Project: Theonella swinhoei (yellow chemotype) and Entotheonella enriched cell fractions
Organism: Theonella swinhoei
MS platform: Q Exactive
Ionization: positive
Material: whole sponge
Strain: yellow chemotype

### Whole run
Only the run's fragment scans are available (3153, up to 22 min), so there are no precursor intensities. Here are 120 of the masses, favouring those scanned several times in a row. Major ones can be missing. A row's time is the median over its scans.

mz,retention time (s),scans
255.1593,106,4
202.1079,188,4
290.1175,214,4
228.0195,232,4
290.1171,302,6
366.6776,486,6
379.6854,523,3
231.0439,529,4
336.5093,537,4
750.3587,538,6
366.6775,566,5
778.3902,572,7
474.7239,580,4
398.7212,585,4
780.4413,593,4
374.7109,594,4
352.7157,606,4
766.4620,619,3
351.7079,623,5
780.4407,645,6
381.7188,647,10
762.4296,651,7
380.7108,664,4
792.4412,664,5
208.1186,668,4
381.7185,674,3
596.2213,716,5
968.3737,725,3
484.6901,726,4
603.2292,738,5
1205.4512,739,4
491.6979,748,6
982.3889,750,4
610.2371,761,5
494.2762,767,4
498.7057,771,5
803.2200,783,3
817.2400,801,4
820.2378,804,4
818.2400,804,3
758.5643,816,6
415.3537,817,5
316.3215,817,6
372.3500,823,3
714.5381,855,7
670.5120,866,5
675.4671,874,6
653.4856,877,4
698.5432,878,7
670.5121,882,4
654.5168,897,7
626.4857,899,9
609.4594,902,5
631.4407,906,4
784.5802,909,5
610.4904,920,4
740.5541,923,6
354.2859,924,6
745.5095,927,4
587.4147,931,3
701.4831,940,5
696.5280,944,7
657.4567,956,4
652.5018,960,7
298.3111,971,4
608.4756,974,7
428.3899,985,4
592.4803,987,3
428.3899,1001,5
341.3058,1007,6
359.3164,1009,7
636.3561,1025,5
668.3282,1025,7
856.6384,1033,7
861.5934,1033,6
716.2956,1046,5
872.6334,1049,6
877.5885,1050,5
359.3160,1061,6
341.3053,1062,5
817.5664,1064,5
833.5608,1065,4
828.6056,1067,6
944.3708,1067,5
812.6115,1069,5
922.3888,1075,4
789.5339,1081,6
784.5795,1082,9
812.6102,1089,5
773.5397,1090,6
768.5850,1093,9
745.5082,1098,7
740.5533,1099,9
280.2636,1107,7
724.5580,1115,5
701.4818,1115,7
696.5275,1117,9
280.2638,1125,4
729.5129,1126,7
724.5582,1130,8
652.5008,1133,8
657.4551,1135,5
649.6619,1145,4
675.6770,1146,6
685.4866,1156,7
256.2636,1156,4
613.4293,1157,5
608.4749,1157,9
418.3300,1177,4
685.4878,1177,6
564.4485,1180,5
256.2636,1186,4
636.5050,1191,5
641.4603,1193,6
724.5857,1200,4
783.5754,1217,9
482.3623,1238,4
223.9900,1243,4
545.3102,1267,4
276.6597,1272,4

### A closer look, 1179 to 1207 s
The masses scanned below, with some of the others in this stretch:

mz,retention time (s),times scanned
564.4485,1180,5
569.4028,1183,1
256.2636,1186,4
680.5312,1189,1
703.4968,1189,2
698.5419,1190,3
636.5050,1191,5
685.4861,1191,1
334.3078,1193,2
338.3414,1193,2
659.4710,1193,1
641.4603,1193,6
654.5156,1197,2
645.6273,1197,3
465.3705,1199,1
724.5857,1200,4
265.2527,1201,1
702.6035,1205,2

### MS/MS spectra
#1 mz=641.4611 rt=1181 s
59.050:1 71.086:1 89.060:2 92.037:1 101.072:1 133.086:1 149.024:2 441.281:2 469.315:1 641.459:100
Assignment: [M+Na]+ of C34H66O9; a weak lead is CCCCCCCCCCCC(=O)OCCOCCOCCOCCOCCOCCOC(=O)CCCCCCCCC or something close to it. This ion alone may not settle the call.

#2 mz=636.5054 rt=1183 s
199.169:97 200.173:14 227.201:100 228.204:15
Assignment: Appears at about the same time as scan 1, and the two masses fit one molecule, C34H66O9, as [M+Na]+ there and [M+NH4]+ here. Likely CCCCCCCCCCCC(=O)OCCOCCOCCOCCOCCOCCOC(=O)CCCCCCCCC or a close isomer (C34H66O9, [M+NH4]+).

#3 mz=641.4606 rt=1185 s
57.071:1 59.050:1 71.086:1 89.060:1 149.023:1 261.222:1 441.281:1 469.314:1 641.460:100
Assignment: Appears at about the same time as scan 2, and together they fit one molecule, C34H66O9, as [M+NH4]+ there and [M+Na]+ here. So this ion is probably C34H66NaO9+.

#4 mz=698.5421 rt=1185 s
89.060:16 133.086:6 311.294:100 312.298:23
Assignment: Fragments: 311.294 C20H39O2+, 133.086 C6H13O3+, 89.060 C4H9O2+. Likely CCCCCCCCCCCCCCCCCC(=O)OCCOCCOCCOCCOCCOCCOCCOCCOCCO or a close isomer (C36H72O11, [M+NH4]+). Class: Fatty Acyls.

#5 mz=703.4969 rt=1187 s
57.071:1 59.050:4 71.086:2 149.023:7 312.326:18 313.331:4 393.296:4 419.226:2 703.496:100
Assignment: Comes out with scan 4, and the two masses fit one molecule, C36H72O11, as [M+NH4]+ there and [M+Na]+ here. The ion is then C36H72NaO11+.

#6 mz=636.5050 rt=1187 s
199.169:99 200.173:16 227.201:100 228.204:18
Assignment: Elutes with scan 1, and together they fit one molecule, C34H66O9, as [M+Na]+ there and [M+NH4]+ here. Likely CCCCCCCCCCCC(=O)OCCOCCOCCOCCOCCOCCOC(=O)CCCCCCCCC or a close isomer (C34H66O9, [M+NH4]+).

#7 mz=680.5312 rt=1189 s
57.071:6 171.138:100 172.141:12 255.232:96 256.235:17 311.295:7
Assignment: Fragments: 311.295 C20H39O2+, 255.232 C16H31O2+, 171.138 C10H19O2+, 57.071 C4H9+. Ion C36H74NO10+, likely [M+NH4]+ of C36H70O10; structure open.
Chance of each structure for C36H70O10 [M+NH4]+:
  20% CCCCCCCCCCCCCC(=O)OCCOCCOCCOCCOCCOCCOCCOC(=O)CCCCCCC (in silico)
  80% other

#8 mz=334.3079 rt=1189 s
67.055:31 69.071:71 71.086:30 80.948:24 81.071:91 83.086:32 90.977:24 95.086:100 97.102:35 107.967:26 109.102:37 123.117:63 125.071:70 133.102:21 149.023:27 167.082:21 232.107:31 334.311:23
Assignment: Small ions: 125.071 C6H9N2O+, 123.117 C9H15+, 95.086 C7H11+, 81.071 C6H9+, 69.071 C5H9+. No confident formula. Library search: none.

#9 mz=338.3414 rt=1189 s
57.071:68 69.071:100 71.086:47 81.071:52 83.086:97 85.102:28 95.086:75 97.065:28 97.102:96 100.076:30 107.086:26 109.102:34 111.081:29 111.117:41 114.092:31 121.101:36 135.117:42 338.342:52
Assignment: Ion C22H44NO+, likely [M+H]+ of C22H43NO; structure open. Class: Fatty Acyls.

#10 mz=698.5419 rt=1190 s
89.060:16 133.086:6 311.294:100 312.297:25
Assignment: Likely CCCCCCCCCCCCCCCCCC(=O)OCCOCCOCCOCCOCCOCCOCCOCCOCCO or a close isomer (C36H72O11, [M+NH4]+). Class: Fatty Acyls.

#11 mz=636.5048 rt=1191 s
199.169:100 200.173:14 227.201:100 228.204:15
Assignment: Elutes with scan 1, and the two masses fit one molecule, C34H66O9, as [M+Na]+ there and [M+NH4]+ here. Assigned product ions: 227.201 C14H27O2+, 199.169 C12H23O2+. Likely CCCCCCCCCCCC(=O)OCCOCCOCCOCCOCCOCCOC(=O)CCCCCCCCC or a close isomer (C34H66O9, [M+NH4]+).

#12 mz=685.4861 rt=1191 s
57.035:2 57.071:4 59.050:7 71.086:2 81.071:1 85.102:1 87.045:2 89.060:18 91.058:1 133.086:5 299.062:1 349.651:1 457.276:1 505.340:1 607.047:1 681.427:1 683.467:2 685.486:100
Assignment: Ion C36H70NaO10+, likely [M+Na]+ of C36H70O10; structure open. This ion alone may not settle the call.

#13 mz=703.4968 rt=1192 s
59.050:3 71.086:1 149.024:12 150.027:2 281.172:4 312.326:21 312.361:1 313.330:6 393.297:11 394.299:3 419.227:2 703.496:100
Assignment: Appears at about the same time as scan 4, and the two masses fit one molecule, C36H72O11, as [M+NH4]+ there and [M+Na]+ here. So this ion is probably C36H72NaO11+.

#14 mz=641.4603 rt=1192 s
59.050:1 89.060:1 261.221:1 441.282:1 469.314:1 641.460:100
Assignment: Comes out with scan 2, and together they fit one molecule, C34H66O9, as [M+NH4]+ there and [M+Na]+ here. [M+Na]+ of C34H66O9; a weak lead is CCCCCCCCCCCC(=O)OCCOCCOCCOCCOCCOCCOC(=O)CCCCCCCCC or something close to it. This ion alone may not settle the call.

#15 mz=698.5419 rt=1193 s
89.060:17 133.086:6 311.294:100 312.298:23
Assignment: Assigned product ions: 311.294 C20H39O2+, 89.060 C4H9O2+. Likely CCCCCCCCCCCCCCCCCC(=O)OCCOCCOCCOCCOCCOCCOCCOCCOCCO or a close isomer (C36H72O11, [M+NH4]+). Class: Fatty Acyls.

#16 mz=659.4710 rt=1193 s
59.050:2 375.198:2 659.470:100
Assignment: [M+Na]+ of C34H68O10; a weak lead is CCCCCCCCCCCCCCCCCC(=O)OCCOCCOCCOCCOCCOCCOCCOCCO or something close to it. Class: Fatty Acyls. This ion alone may not settle the call.

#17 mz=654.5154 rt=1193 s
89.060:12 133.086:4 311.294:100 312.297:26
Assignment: Appears at about the same time as scan 16, and the two masses fit one molecule, C34H68O10, as [M+Na]+ there and [M+NH4]+ here. So this ion is probably C34H72NO10+.

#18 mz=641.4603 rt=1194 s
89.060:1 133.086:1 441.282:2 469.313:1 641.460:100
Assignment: Appears at about the same time as scan 2, and the two masses fit one molecule, C34H66O9, as [M+NH4]+ there and [M+Na]+ here. [M+Na]+ of C34H66O9; a weak lead is CCCCCCCCCCCC(=O)OCCOCCOCCOCCOCCOCCOC(=O)CCCCCCCCC or something close to it. This ion alone may not settle the call.

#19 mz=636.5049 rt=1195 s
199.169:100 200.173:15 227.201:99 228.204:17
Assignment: This mass peaks at the same time as that of scan 1, and together they fit one molecule, C34H66O9, as [M+Na]+ there and [M+NH4]+ here. Fragments: 227.201 C14H27O2+, 199.169 C12H23O2+. Likely CCCCCCCCCCCC(=O)OCCOCCOCCOCCOCCOCCOC(=O)CCCCCCCCC or a close isomer (C34H66O9, [M+NH4]+).

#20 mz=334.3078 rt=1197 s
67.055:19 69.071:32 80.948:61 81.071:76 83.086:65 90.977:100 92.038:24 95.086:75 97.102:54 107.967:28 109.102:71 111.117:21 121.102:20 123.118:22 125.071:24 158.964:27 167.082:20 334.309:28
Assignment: Small ions: 109.102 C8H13+, 97.102 C7H13+, 95.086 C7H11+, 83.086 C6H11+, 81.071 C6H9+. No confident formula. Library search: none.

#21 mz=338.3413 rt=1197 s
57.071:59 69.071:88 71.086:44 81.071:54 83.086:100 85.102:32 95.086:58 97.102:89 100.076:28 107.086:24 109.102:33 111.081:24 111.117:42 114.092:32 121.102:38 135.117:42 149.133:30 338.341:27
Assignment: Fragments: 97.102 C7H13+, 83.086 C6H11+. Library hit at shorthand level: FA 22:1 amide | C22H43NO | [M+H]+. Compound class: fatty acid amide.

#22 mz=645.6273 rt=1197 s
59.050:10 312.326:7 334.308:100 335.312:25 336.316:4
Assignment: Best ion formula, uncertain: C40H82N2NaO2+. Class: Fatty Acyls.

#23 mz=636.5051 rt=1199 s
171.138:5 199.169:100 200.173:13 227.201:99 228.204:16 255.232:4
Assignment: This mass peaks at the same time as that of scan 1, and the two masses fit one molecule, C34H66O9, as [M+Na]+ there and [M+NH4]+ here. Likely CCCCCCCCCCCC(=O)OCCOCCOCCOCCOCCOCCOC(=O)CCCCCCCCC or a close isomer (C34H66O9, [M+NH4]+).

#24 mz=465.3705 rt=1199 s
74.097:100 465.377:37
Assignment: Small ions: 74.097 C4H12N+. Formula candidates: C27H49N2O4+ 0.38. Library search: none.

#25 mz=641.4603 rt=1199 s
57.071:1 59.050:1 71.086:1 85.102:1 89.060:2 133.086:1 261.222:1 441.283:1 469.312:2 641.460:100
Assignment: This mass peaks at the same time as that of scan 2, and together they fit one molecule, C34H66O9, as [M+NH4]+ there and [M+Na]+ here. [M+Na]+ of C34H66O9; a weak lead is CCCCCCCCCCCC(=O)OCCOCCOCCOCCOCCOCCOC(=O)CCCCCCCCC or something close to it. This ion alone may not settle the call.

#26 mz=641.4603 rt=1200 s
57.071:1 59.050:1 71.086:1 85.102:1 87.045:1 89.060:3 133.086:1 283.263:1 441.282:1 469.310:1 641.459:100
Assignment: This mass peaks at the same time as that of scan 2, and together they fit one molecule, C34H66O9, as [M+NH4]+ there and [M+Na]+ here. [M+Na]+ of C34H66O9; a weak lead is CCCCCCCCCCCC(=O)OCCOCCOCCOCCOCCOCCOC(=O)CCCCCCCCC or something close to it. This ion alone may not settle the call.

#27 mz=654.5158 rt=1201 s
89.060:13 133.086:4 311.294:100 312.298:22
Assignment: Elutes with scan 16, and together they fit one molecule, C34H68O10, as [M+Na]+ there and [M+NH4]+ here. Likely CCCCCCCCCCCCCCCCCC(=O)OCCOCCOCCOCCOCCOCCOCCOCCO or a close isomer (C34H68O10, [M+NH4]+). Class: Fatty Acyls.

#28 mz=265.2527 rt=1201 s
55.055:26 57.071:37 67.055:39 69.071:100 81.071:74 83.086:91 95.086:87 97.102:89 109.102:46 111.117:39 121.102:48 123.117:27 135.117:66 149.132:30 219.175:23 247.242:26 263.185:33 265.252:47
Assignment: Assigned product ions: 97.102 C7H13+, 83.086 C6H11+, 69.071 C5H9+. The ion is C18H33O+. Class: Fatty Acyls.

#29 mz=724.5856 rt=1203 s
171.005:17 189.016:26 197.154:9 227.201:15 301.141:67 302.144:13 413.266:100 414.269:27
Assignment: Formula candidates: C39H83NO8P+ 0.48. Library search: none.

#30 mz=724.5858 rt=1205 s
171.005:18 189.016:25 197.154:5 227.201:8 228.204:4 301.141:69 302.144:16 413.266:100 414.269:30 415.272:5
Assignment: Formula candidates: C39H83NO8P+ 0.43. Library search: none.

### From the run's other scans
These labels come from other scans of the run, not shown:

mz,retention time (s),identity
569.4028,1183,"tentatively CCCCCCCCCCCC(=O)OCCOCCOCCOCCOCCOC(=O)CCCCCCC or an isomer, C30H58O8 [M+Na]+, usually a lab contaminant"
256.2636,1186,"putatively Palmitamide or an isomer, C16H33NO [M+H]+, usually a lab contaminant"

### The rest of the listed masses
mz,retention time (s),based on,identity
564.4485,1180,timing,"probably [M+NH4]+ of the molecule that gives 569.4028 (tentatively CCCCCCCCCCCC(=O)OCCOCCOCCOCCOCCOC(=O)CCCCCCC or an isomer), usually a lab contaminant"
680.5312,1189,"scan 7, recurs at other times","probably C36H70O10 [M+NH4]+ (perhaps background, or a peak's tail)"
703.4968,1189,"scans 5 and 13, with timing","probably [M+Na]+ of the molecule that gives 698.5419 (C36H72O11), usually a lab contaminant"
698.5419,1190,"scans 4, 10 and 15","likely CCCCCCCCCCCCCCCCCC(=O)OCCOCCOCCOCCOCCOCCOCCOCCOCCO or an isomer, C36H72O11 [M+NH4]+, usually a lab contaminant"
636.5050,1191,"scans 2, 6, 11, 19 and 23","likely CCCCCCCCCCCC(=O)OCCOCCOCCOCCOCCOCCOC(=O)CCCCCCCCC or an isomer, C34H66O9 [M+NH4]+, usually a lab contaminant"
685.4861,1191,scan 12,probably C36H70O10 [M+Na]+
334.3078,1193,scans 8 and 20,unknown
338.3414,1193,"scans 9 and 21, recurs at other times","putatively FA 22:1 amide, C22H43NO [M+H]+, usually a lab contaminant (perhaps background, or a peak's tail)"
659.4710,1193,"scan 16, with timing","probably [M+Na]+ of the molecule that gives 654.5156 (C34H68O10), usually a lab contaminant"
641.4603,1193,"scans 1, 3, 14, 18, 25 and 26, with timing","probably [M+Na]+ of the molecule that gives 636.5050 (C34H66O9), usually a lab contaminant"
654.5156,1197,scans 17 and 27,"likely CCCCCCCCCCCCCCCCCC(=O)OCCOCCOCCOCCOCCOCCOCCOCCO or an isomer, C34H68O10 [M+NH4]+, usually a lab contaminant"
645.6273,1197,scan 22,tentatively C40H82N2NaO2+
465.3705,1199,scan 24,unknown
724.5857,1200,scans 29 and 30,unknown
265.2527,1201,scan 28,C18H33O+
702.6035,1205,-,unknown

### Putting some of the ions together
- At 1183 s, 2 masses probably come from one molecule, tentatively CCCCCCCCCCCC(=O)OCCOCCOCCOCCOCCOC(=O)CCCCCCC or an isomer (C30H58O8), usually a lab contaminant: 569.4028 [M+Na]+ and 564.4485 [M+NH4]+.
- At 1190 s, 2 masses probably come from one molecule, likely CCCCCCCCCCCCCCCCCC(=O)OCCOCCOCCOCCOCCOCCOCCOCCOCCO or an isomer (C36H72O11), usually a lab contaminant: 698.5419 [M+NH4]+ and 703.4968 [M+Na]+.
- At 1191 s, 2 masses probably come from one molecule, likely CCCCCCCCCCCC(=O)OCCOCCOCCOCCOCCOCCOC(=O)CCCCCCCCC or an isomer (C34H66O9), usually a lab contaminant: 636.5050 [M+NH4]+ and 641.4603 [M+Na]+.
- At 1197 s, 2 masses probably come from one molecule, likely CCCCCCCCCCCCCCCCCC(=O)OCCOCCOCCOCCOCCOCCOCCOCCO or an isomer (C34H68O10), usually a lab contaminant: 654.5156 [M+NH4]+ and 659.4710 [M+Na]+.